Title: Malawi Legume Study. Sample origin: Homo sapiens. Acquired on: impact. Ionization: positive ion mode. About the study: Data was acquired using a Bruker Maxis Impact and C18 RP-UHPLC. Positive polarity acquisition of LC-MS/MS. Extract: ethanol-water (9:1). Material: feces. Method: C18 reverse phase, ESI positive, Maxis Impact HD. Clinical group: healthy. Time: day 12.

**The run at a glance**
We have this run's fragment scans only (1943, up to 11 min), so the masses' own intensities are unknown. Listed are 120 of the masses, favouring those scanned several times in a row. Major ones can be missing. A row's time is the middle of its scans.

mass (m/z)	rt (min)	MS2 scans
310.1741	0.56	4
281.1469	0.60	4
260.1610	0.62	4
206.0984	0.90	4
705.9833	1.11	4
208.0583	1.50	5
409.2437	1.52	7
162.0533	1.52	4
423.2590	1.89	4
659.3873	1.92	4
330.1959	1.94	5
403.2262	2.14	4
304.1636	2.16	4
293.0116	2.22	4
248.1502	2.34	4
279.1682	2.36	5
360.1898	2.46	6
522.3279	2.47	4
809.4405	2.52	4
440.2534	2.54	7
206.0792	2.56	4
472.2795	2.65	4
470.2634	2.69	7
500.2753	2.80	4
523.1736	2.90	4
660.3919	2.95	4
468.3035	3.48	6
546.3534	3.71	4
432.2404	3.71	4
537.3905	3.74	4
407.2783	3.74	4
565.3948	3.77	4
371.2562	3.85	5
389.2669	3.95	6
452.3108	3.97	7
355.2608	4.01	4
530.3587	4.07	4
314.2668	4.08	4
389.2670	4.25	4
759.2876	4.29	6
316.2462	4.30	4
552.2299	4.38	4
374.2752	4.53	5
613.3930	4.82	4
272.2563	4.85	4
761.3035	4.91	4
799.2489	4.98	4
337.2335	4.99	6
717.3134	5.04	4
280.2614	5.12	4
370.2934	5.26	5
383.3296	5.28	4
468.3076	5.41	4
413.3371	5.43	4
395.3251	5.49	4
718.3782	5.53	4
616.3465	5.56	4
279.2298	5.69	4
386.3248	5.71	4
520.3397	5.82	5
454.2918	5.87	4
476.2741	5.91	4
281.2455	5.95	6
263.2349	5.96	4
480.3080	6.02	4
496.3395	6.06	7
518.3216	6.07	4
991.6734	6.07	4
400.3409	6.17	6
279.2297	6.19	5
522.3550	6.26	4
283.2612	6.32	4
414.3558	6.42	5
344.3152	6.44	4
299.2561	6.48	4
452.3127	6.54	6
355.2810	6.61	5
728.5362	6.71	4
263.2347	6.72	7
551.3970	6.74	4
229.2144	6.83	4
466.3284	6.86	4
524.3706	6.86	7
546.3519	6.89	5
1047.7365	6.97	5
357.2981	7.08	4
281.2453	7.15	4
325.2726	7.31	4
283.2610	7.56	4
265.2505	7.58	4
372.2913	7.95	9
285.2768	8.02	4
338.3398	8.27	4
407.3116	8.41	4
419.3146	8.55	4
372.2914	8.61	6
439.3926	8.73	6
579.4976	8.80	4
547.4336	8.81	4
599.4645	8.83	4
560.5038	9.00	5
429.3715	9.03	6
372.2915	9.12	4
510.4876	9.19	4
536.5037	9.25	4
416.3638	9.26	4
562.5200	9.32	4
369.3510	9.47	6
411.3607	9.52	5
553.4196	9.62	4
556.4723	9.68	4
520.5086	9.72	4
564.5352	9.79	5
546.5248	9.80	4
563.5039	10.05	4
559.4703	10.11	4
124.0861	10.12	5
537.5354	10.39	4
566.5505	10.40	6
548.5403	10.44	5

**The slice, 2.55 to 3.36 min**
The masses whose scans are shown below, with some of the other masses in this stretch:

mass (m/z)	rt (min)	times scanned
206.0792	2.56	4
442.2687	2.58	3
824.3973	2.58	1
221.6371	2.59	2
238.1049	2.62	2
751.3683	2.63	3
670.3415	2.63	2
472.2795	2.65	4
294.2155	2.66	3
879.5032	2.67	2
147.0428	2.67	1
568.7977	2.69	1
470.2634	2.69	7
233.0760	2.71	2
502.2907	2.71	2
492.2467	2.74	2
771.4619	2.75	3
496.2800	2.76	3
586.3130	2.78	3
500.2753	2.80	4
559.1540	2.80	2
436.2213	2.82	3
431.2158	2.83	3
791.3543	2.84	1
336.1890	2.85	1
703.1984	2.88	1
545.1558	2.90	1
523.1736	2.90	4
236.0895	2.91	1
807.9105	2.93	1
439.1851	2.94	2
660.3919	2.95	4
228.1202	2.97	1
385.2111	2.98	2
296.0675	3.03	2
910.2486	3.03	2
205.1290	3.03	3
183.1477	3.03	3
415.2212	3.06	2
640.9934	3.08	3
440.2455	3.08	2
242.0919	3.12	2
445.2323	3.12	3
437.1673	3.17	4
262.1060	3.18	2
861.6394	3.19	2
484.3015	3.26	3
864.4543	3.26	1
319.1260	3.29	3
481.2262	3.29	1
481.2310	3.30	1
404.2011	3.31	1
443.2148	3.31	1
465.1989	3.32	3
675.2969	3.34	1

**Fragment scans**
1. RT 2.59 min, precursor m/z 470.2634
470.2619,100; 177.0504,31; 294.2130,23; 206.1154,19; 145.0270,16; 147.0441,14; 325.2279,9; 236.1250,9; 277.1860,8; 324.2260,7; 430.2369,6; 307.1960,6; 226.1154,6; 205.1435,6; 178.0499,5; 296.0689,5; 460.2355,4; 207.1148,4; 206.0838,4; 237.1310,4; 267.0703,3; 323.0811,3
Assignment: Ion formula probably C26H36N3O5+.
Annotated peaks: 145.0270 C9H5O2+; 147.0441 C9H7O2+; 177.0504 C5H9N2O5+; 178.0499 C9H8NO3+; 205.1435 C10H21O4+; 206.1154 C12H16NO2+; 207.1148 C16H15+; 226.1154 C10H16N3O3+; 324.2260 C17H30N3O3+; 325.2279 C21H29N2O+; 430.2369 C23H32N3O5+ (C3H4 lost); 470.2619 C26H36N3O5+ (precursor)

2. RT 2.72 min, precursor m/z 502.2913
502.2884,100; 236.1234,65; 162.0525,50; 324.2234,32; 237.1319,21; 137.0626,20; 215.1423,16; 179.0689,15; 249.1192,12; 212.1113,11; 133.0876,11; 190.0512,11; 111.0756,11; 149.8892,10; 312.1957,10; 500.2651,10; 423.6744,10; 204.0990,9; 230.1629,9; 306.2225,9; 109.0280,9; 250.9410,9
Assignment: Ion formula probably C27H40N3O6+. This scan alone may not settle the call.
Annotated peaks: 109.0280 C6H5O2+; 179.0689 C10H11O3+; 212.1113 C7H18NO6+; 215.1423 C15H19O+; 230.1629 C14H20N3+; 236.1234 C8H18N3O5+; 237.1319 C10H21O6+; 306.2225 C22H28N+; 312.1957 C20H26NO2+; 502.2884 C27H40N3O6+ (precursor)

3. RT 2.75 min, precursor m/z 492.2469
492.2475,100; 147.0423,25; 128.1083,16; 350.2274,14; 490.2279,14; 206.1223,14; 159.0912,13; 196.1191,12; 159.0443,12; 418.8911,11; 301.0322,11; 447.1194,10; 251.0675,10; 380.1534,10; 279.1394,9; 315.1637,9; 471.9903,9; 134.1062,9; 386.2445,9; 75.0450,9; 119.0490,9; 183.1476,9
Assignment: Ion formula probably C26H35N3NaO5+. This ion alone may not settle the call.
Annotated peaks: 75.0450 C3H7O2+; 119.0490 C8H7O+; 128.1083 C7H14NO+; 159.0443 C10H7O2+; 159.0912 C10H11N2+; 196.1191 C7H18NO5+; 279.1394 C19H19O2+; 315.1637 C16H24N2NaO3+; 380.1534 C19H23N3NaO4+; 492.2475 C26H35N3NaO5+ (precursor)

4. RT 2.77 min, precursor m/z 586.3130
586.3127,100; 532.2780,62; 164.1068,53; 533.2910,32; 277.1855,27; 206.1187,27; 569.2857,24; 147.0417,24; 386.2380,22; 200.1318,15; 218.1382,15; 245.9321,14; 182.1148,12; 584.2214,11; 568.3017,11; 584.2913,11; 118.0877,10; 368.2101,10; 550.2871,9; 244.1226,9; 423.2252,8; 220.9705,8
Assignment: Losses from the precursor: NH3 to 569.2857, H2O to 568.3017, 3 H2O to 532.2780. Low-mass fragments fit 118.0877 C5H12NO2+. Formula candidates: C28H48N3O8S+ 0.36; C31H44N3O8+ 0.15.

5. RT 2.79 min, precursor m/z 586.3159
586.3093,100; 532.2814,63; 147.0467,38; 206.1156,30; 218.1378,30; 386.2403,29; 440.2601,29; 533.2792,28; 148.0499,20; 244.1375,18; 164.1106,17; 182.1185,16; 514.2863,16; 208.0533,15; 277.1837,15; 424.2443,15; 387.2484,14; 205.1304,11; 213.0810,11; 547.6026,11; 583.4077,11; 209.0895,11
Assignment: Losses from the precursor: 3 H2O to 532.2814, C6H10O4 to 440.2601.

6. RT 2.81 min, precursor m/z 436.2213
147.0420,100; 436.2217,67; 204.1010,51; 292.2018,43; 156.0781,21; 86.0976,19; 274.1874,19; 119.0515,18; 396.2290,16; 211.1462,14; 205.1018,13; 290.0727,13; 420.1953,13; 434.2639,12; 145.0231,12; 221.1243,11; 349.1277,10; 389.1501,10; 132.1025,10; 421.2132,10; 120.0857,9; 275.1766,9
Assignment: Ion formula probably C25H30N3O4+.
Annotated peaks: 86.0976 C5H12N+; 132.1025 C6H14NO2+; 145.0231 C4H5N2O4+; 204.1010 C12H14NO2+; 211.1462 C16H19+; 420.1953 C24H26N3O4+ (CH4 lost); 436.2217 C25H30N3O4+ (precursor)

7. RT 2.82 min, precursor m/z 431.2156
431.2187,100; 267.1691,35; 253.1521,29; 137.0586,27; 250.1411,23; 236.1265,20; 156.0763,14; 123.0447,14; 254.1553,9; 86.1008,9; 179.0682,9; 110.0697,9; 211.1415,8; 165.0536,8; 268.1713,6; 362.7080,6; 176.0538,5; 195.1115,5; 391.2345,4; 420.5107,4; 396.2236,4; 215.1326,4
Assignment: Ion C23H31N2O6+, likely [M+H]+ of C23H30N2O6; structure open. Class: Phenols.
Annotated peaks: 123.0447 C7H7O2+; 137.0586 C8H9O2+; 165.0536 C9H9O3+; 176.0538 C6H10NO5+; 179.0682 C10H11O3+; 195.1115 C10H15N2O2+; 211.1415 C11H19N2O2+; 236.1265 C13H18NO3+; 250.1411 C14H20NO3+; 253.1521 C13H21N2O3+; 267.1691 C14H23N2O3+; 431.2187 C23H31N2O6+ (precursor)
Candidates for C23H30N2O6 [M+H]+, with the chance of each: COc1cc(CCC(=O)NCCCCNC(=O)CCc2ccc(O)c(O)c2)ccc1O (in silico), p=0.19; COc1ccc(CCC(=O)NCCCCNC(=O)CCc2ccc(O)c(O)c2)cc1O (in silico), p=0.04; not listed, p=0.77

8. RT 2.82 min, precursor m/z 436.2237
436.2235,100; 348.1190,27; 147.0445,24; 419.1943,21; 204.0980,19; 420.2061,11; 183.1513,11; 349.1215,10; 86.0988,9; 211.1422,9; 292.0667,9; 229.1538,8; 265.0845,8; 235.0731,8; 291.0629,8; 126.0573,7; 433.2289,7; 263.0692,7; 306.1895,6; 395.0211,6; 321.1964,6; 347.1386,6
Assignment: Composition C25H30N3O4+; not identified further. This scan alone may not settle the call.
Annotated peaks: 147.0445 C9H7O2+; 204.0980 C7H14N3O4+; 211.1422 C11H19N2O2+; 229.1538 C11H21N2O3+; 263.0692 C17H11O3+; 265.0845 C17H13O3+; 291.0629 C18H11O4+; 321.1964 C21H25N2O+; 347.1386 C21H19N2O3+ (C4H11NO lost); 348.1190 C21H18NO4+ (C4H12N2 lost); 419.1943 C25H27N2O4+ (NH3 lost); 436.2235 C25H30N3O4+ (precursor)

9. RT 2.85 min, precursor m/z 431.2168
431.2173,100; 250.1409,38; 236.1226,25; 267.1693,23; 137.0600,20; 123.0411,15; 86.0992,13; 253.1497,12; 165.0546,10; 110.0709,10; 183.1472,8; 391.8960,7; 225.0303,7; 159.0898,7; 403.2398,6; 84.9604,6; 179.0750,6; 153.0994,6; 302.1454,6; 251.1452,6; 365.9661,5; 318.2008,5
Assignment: Ion formula probably C23H31N2O6+. This scan alone may not settle the call.
Annotated peaks: 123.0411 C2H7N2O4+; 137.0600 C8H9O2+; 159.0898 C10H11N2+; 165.0546 C9H9O3+; 183.1472 C10H19N2O+; 250.1409 C14H20NO3+; 267.1693 C14H23N2O3+; 431.2173 C23H31N2O6+ (precursor)

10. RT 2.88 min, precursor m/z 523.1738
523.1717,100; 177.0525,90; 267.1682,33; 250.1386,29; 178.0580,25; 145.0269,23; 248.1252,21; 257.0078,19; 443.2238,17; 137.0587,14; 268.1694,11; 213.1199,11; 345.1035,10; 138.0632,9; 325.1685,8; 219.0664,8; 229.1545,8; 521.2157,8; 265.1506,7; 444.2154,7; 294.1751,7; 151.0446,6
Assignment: Ion C24H31N2O9S+, likely [M+H]+ of C24H30N2O9S; structure open. Class: Cinnamic acids and derivatives. This scan alone may not settle the call.
Annotated peaks: 137.0587 C8H9O2+; 145.0269 C9H5O2+; 177.0525 C10H9O3+; 229.1545 C11H21N2O3+; 267.1682 C14H23N2O3+; 523.1717 C24H31N2O9S+ (precursor)
Candidates for C24H30N2O9S [M+H]+, with the chance of each: COc1cc(CCC(=O)NCCCCNC(=O)C=Cc2ccc(OS(=O)(=O)O)c(OC)c2)ccc1O (in silico), p=0.17; not listed, p=0.83

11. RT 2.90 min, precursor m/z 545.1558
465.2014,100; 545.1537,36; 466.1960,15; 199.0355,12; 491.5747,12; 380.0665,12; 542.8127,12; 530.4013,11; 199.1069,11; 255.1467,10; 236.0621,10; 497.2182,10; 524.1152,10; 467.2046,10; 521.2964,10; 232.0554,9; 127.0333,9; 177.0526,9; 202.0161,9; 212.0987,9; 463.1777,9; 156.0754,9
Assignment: Appears at about the same time as scan 10, and the two masses fit one molecule, C24H30N2O9S, as [M+H]+ there and [M+Na]+ here. The ion is then C24H30N2NaO9S+.
Annotated peaks: 232.0554 C10H11NNaO4+; 463.1777 C24H28N2NaO6+ (H2O3S lost); 465.2014 C24H30N2NaO6+ (SO3 lost); 545.1537 C24H30N2NaO9S+ (precursor)

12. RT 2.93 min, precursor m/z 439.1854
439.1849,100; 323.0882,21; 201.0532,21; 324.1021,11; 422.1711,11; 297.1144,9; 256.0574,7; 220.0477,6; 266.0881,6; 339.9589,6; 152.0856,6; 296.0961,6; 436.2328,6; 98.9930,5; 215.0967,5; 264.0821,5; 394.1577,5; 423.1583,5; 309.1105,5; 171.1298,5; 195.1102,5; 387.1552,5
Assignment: Ion formula probably C24H27N2O6+. This scan alone may not settle the call.
Annotated peaks: 201.0532 C12H9O3+; 256.0574 C14H10NO4+; 323.0882 C19H15O5+; 324.1021 C22H14NO2+; 387.1552 C20H23N2O6+ (C4H4 lost); 423.1583 C23H23N2O6+ (CH4 lost); 439.1849 C24H27N2O6+ (precursor)

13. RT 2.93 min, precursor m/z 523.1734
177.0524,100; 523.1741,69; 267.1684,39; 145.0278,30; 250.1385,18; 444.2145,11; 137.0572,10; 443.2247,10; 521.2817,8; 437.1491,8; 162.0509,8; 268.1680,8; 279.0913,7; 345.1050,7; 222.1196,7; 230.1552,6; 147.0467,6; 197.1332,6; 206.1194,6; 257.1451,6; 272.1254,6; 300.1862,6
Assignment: Ion C24H31N2O9S+, likely [M+H]+ of C24H30N2O9S; structure open. Class: Cinnamic acids and derivatives. This scan alone may not settle the call.
Annotated peaks: 145.0278 C9H5O2+; 147.0467 C6H11O2S+; 177.0524 C10H9O3+; 206.1194 C9H20NO2S+; 267.1684 C14H23N2O3+; 268.1680 C18H22NO+; 272.1254 C16H18NO3+; 523.1741 C24H31N2O9S+ (precursor)
Candidates for C24H30N2O9S [M+H]+, with the chance of each: COc1cc(CCC(=O)NCCCCNC(=O)C=Cc2ccc(OS(=O)(=O)O)c(OC)c2)ccc1O (in silico), p=0.17; not listed, p=0.83

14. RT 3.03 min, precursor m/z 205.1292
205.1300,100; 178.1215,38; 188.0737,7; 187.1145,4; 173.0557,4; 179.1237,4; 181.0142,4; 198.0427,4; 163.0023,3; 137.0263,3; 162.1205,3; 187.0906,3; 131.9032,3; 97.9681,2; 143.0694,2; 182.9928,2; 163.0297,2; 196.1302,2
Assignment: Composition C10H18N2NaO+; not identified further. This scan alone may not settle the call.
Annotated peaks: 178.1215 C9H17NNaO+ (HCN lost); 205.1300 C10H18N2NaO+ (precursor)

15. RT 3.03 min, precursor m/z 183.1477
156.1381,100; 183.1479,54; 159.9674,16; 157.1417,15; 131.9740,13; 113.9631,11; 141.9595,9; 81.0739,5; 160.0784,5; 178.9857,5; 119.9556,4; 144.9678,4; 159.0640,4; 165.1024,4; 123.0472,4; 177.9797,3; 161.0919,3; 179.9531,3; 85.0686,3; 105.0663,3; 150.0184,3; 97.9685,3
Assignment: Ion C10H19N2O+, likely [M+H]+ of C10H18N2O; structure open. This scan alone may not settle the call.
Annotated peaks: 156.1381 C9H18NO+ (HCN lost); 183.1479 C10H19N2O+ (precursor)

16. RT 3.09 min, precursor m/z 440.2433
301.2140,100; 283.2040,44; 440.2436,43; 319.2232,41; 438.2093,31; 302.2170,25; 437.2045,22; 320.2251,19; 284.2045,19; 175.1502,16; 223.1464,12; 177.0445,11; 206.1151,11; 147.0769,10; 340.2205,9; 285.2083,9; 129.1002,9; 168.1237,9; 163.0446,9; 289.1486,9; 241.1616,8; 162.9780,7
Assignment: Ion formula probably C23H38NO5S+.
Annotated peaks: 175.1502 C10H23S+; 206.1151 C12H16NO2+; 223.1464 C17H19+; 241.1616 C14H25OS+; 283.2040 C20H27O+; 301.2140 C20H29O2+; 319.2232 C20H31O3+; 440.2436 C23H38NO5S+ (precursor)

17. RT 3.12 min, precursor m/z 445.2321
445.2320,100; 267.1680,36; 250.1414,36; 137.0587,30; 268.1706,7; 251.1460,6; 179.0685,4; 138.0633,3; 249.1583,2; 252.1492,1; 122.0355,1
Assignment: [M+H]+ of C24H32N2O6; best candidate, uncertain: JBIR-94, COc1cc(CCC(=O)NCCCCNC(=O)CCc2ccc(O)c(OC)c2)ccc1O. Class: Phenols.
Annotated peaks: 137.0587 C8H9O2+; 179.0685 C10H11O3+; 249.1583 C14H21N2O2+; 250.1414 C14H20NO3+; 267.1680 C14H23N2O3+; 445.2320 C24H33N2O6+ (precursor)
Candidates for C24H32N2O6 [M+H]+, with the chance of each: JBIR-94, COc1cc(CCC(=O)NCCCCNC(=O)CCc2ccc(O)c(OC)c2)ccc1O, p=0.67; not listed, p=0.33

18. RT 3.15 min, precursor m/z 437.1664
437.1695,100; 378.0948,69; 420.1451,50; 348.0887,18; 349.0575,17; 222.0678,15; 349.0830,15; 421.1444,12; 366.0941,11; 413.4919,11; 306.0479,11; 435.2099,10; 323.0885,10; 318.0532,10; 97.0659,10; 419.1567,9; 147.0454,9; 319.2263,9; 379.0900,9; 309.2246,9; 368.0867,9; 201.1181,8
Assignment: Ion formula probably C24H25N2O6+. This scan alone may not settle the call.
Annotated peaks: 97.0659 C6H9O+; 147.0454 C9H7O2+; 323.0885 C19H15O5+; 349.0830 C19H13N2O5+ (C5H12O lost); 366.0941 C20H16NO6+ (C4H9N lost); 378.0948 C21H16NO6+ (C3H9N lost); 379.0900 C20H15N2O6+ (C4H10 lost); 419.1567 C24H23N2O5+ (H2O lost); 420.1451 C24H22NO6+ (NH3 lost); 437.1695 C24H25N2O6+ (precursor)

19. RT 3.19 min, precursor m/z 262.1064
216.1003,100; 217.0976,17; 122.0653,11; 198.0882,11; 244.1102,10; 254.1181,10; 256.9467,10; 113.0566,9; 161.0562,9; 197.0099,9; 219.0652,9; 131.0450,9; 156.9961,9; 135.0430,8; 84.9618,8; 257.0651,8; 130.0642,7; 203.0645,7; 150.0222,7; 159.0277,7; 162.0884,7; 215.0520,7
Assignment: Ion C14H16NO4+, likely [M+H]+ of C14H15NO4; structure open.
Annotated peaks: 130.0642 C9H8N+; 135.0430 C8H7O2+; 216.1003 C13H14NO2+ (CH2O2 lost); 219.0652 C12H11O4+ (C2H5N lost)

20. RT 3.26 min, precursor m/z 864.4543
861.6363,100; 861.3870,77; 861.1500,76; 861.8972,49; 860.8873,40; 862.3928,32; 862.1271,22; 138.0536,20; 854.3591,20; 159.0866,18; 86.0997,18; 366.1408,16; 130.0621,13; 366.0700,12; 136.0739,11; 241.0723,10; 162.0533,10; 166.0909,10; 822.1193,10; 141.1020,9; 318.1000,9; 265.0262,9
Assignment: Ion formula probably C48H60N7O8+. The selected precursor is its M+2 isotope peak.

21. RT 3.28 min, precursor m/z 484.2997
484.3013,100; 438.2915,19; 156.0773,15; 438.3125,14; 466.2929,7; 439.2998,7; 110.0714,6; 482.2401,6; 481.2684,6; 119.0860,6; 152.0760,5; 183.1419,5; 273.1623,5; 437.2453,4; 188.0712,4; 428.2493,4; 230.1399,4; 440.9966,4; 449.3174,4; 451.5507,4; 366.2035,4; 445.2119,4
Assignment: Losses from the precursor: H2O to 466.2929, CH2O2 to 438.2915.

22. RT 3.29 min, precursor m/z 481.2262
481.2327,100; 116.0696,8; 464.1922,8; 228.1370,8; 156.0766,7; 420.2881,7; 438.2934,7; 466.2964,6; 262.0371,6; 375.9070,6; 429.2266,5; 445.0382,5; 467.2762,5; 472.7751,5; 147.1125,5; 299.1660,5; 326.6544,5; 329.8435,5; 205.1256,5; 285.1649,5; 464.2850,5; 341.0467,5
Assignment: Ion formula probably C25H34N2NaO6+. This ion alone may not settle the call.

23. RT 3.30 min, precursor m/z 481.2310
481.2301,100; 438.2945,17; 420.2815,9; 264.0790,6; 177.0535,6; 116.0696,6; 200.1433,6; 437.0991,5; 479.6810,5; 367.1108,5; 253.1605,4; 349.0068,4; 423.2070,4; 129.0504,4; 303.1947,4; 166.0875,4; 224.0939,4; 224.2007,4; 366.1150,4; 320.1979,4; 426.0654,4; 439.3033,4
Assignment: Ion formula probably C25H34N2NaO6+. This ion alone may not settle the call.
Annotated peaks: 116.0696 C5H10NO2+; 129.0504 C4H10NaO3+; 166.0875 C9H12NO2+; 200.1433 C14H18N+; 224.2007 C14H26NO+; 253.1605 C18H21O+; 367.1108 C19H20NaO6+; 481.2301 C25H34N2NaO6+ (precursor)

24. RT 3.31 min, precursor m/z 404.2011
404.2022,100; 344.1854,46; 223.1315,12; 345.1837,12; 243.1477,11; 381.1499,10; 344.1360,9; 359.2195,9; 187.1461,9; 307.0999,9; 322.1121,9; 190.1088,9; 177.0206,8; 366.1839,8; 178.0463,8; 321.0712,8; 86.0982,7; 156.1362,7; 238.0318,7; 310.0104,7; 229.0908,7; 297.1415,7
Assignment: Ion formula probably C20H31NNaO6+. This scan alone may not settle the call.
Annotated peaks: 156.1362 C9H18NO+; 178.0463 C7H9NNaO3+; 190.1088 C8H16NO4+; 366.1839 C17H29NNaO6+ (C3H2 lost); 404.2022 C20H31NNaO6+ (precursor)

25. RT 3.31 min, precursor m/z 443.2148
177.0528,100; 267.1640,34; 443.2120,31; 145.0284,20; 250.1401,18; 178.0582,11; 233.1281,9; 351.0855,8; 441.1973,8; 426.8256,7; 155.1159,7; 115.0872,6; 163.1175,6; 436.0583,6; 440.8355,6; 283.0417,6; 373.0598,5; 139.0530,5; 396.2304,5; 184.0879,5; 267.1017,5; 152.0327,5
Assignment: Composition C24H31N2O6+; not identified further. This scan alone may not settle the call.
Annotated peaks: 115.0872 C5H11N2O+; 139.0530 C11H7+; 145.0284 C9H5O2+; 152.0327 C7H6NO3+; 155.1159 C8H15N2O+; 177.0528 C10H9O3+; 233.1281 C13H17N2O2+; 267.1017 C17H15O3+; 443.2120 C24H31N2O6+ (precursor)

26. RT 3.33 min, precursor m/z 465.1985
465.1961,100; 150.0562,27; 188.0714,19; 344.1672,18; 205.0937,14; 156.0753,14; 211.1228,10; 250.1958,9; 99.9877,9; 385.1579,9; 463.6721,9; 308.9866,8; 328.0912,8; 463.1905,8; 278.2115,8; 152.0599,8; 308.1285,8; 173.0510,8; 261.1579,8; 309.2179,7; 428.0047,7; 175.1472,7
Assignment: Ion C24H30N2NaO6+, likely [M+Na]+ of C24H30N2O6; structure open. This ion alone may not settle the call.
Annotated peaks: 150.0562 C8H8NO2+; 173.0510 C4H10N2NaO4+; 188.0714 C11H10NO2+; 205.0937 C9H14N2NaO2+; 211.1228 C14H15N2+; 308.1285 C19H18NO3+; 344.1672 C23H22NO2+; 465.1961 C24H30N2NaO6+ (precursor)

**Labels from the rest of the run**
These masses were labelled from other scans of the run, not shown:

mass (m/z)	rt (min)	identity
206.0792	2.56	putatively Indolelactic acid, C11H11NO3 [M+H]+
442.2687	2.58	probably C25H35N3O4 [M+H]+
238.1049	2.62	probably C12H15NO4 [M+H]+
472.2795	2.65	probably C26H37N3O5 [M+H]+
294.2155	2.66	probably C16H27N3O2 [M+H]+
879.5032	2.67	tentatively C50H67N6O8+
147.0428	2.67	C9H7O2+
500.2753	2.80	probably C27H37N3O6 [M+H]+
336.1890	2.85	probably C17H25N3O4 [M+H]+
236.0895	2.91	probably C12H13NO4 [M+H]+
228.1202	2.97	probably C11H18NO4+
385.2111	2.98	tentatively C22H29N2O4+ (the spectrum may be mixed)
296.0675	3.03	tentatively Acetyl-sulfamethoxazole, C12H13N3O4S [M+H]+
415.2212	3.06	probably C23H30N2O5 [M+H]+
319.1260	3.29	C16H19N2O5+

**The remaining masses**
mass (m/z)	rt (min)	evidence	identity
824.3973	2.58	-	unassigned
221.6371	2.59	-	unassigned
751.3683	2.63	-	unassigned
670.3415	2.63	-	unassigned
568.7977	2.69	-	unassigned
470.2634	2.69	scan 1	tentatively C26H36N3O5+
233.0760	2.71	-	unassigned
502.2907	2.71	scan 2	tentatively C27H40N3O6+
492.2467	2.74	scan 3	tentatively C26H35N3NaO5+
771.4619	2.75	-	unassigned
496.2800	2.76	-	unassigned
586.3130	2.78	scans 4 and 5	unassigned
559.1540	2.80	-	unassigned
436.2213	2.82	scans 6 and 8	tentatively C25H30N3O4+
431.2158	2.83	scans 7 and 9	probably C23H30N2O6 [M+H]+
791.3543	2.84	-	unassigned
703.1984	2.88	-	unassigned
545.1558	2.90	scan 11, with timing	probably [M+Na]+ of the molecule that gives 523.1736 (C24H30N2O9S)
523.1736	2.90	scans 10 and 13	probably C24H30N2O9S [M+H]+
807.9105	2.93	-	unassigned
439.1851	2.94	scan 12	tentatively C24H27N2O6+
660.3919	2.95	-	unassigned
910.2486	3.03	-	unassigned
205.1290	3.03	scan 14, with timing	probably [M+Na]+ of the molecule that gives 183.1477 (C10H18N2O)
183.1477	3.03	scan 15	probably C10H18N2O [M+H]+
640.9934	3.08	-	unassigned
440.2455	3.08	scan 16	tentatively C23H38NO5S+
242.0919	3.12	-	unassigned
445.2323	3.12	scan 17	tentatively JBIR-94, C24H32N2O6 [M+H]+
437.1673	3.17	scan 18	tentatively C24H25N2O6+
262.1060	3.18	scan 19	probably C14H15NO4 [M+H]+
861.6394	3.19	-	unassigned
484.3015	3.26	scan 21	unassigned
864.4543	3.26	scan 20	perhaps an isotope peak of C48H60N7O8+
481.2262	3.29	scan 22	tentatively C25H34N2NaO6+
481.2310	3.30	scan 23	tentatively C25H34N2NaO6+
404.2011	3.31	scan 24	tentatively C20H31NNaO6+
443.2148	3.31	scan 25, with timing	probably [M+H]+ of the molecule that gives 465.1989 (C24H30N2O6)
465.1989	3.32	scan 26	probably C24H30N2O6 [M+Na]+
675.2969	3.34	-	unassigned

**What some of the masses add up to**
- At 2.90 min, 2 masses probably come from one molecule, C24H30N2O9S: 523.1736 [M+H]+ and 545.1558 [M+Na]+.
- At 3.03 min, 2 masses probably come from one molecule, C10H18N2O: 183.1477 [M+H]+ and 205.1290 [M+Na]+.
- At 3.32 min, 2 masses probably come from one molecule, C24H30N2O6: 465.1989 [M+Na]+ and 443.2148 [M+H]+.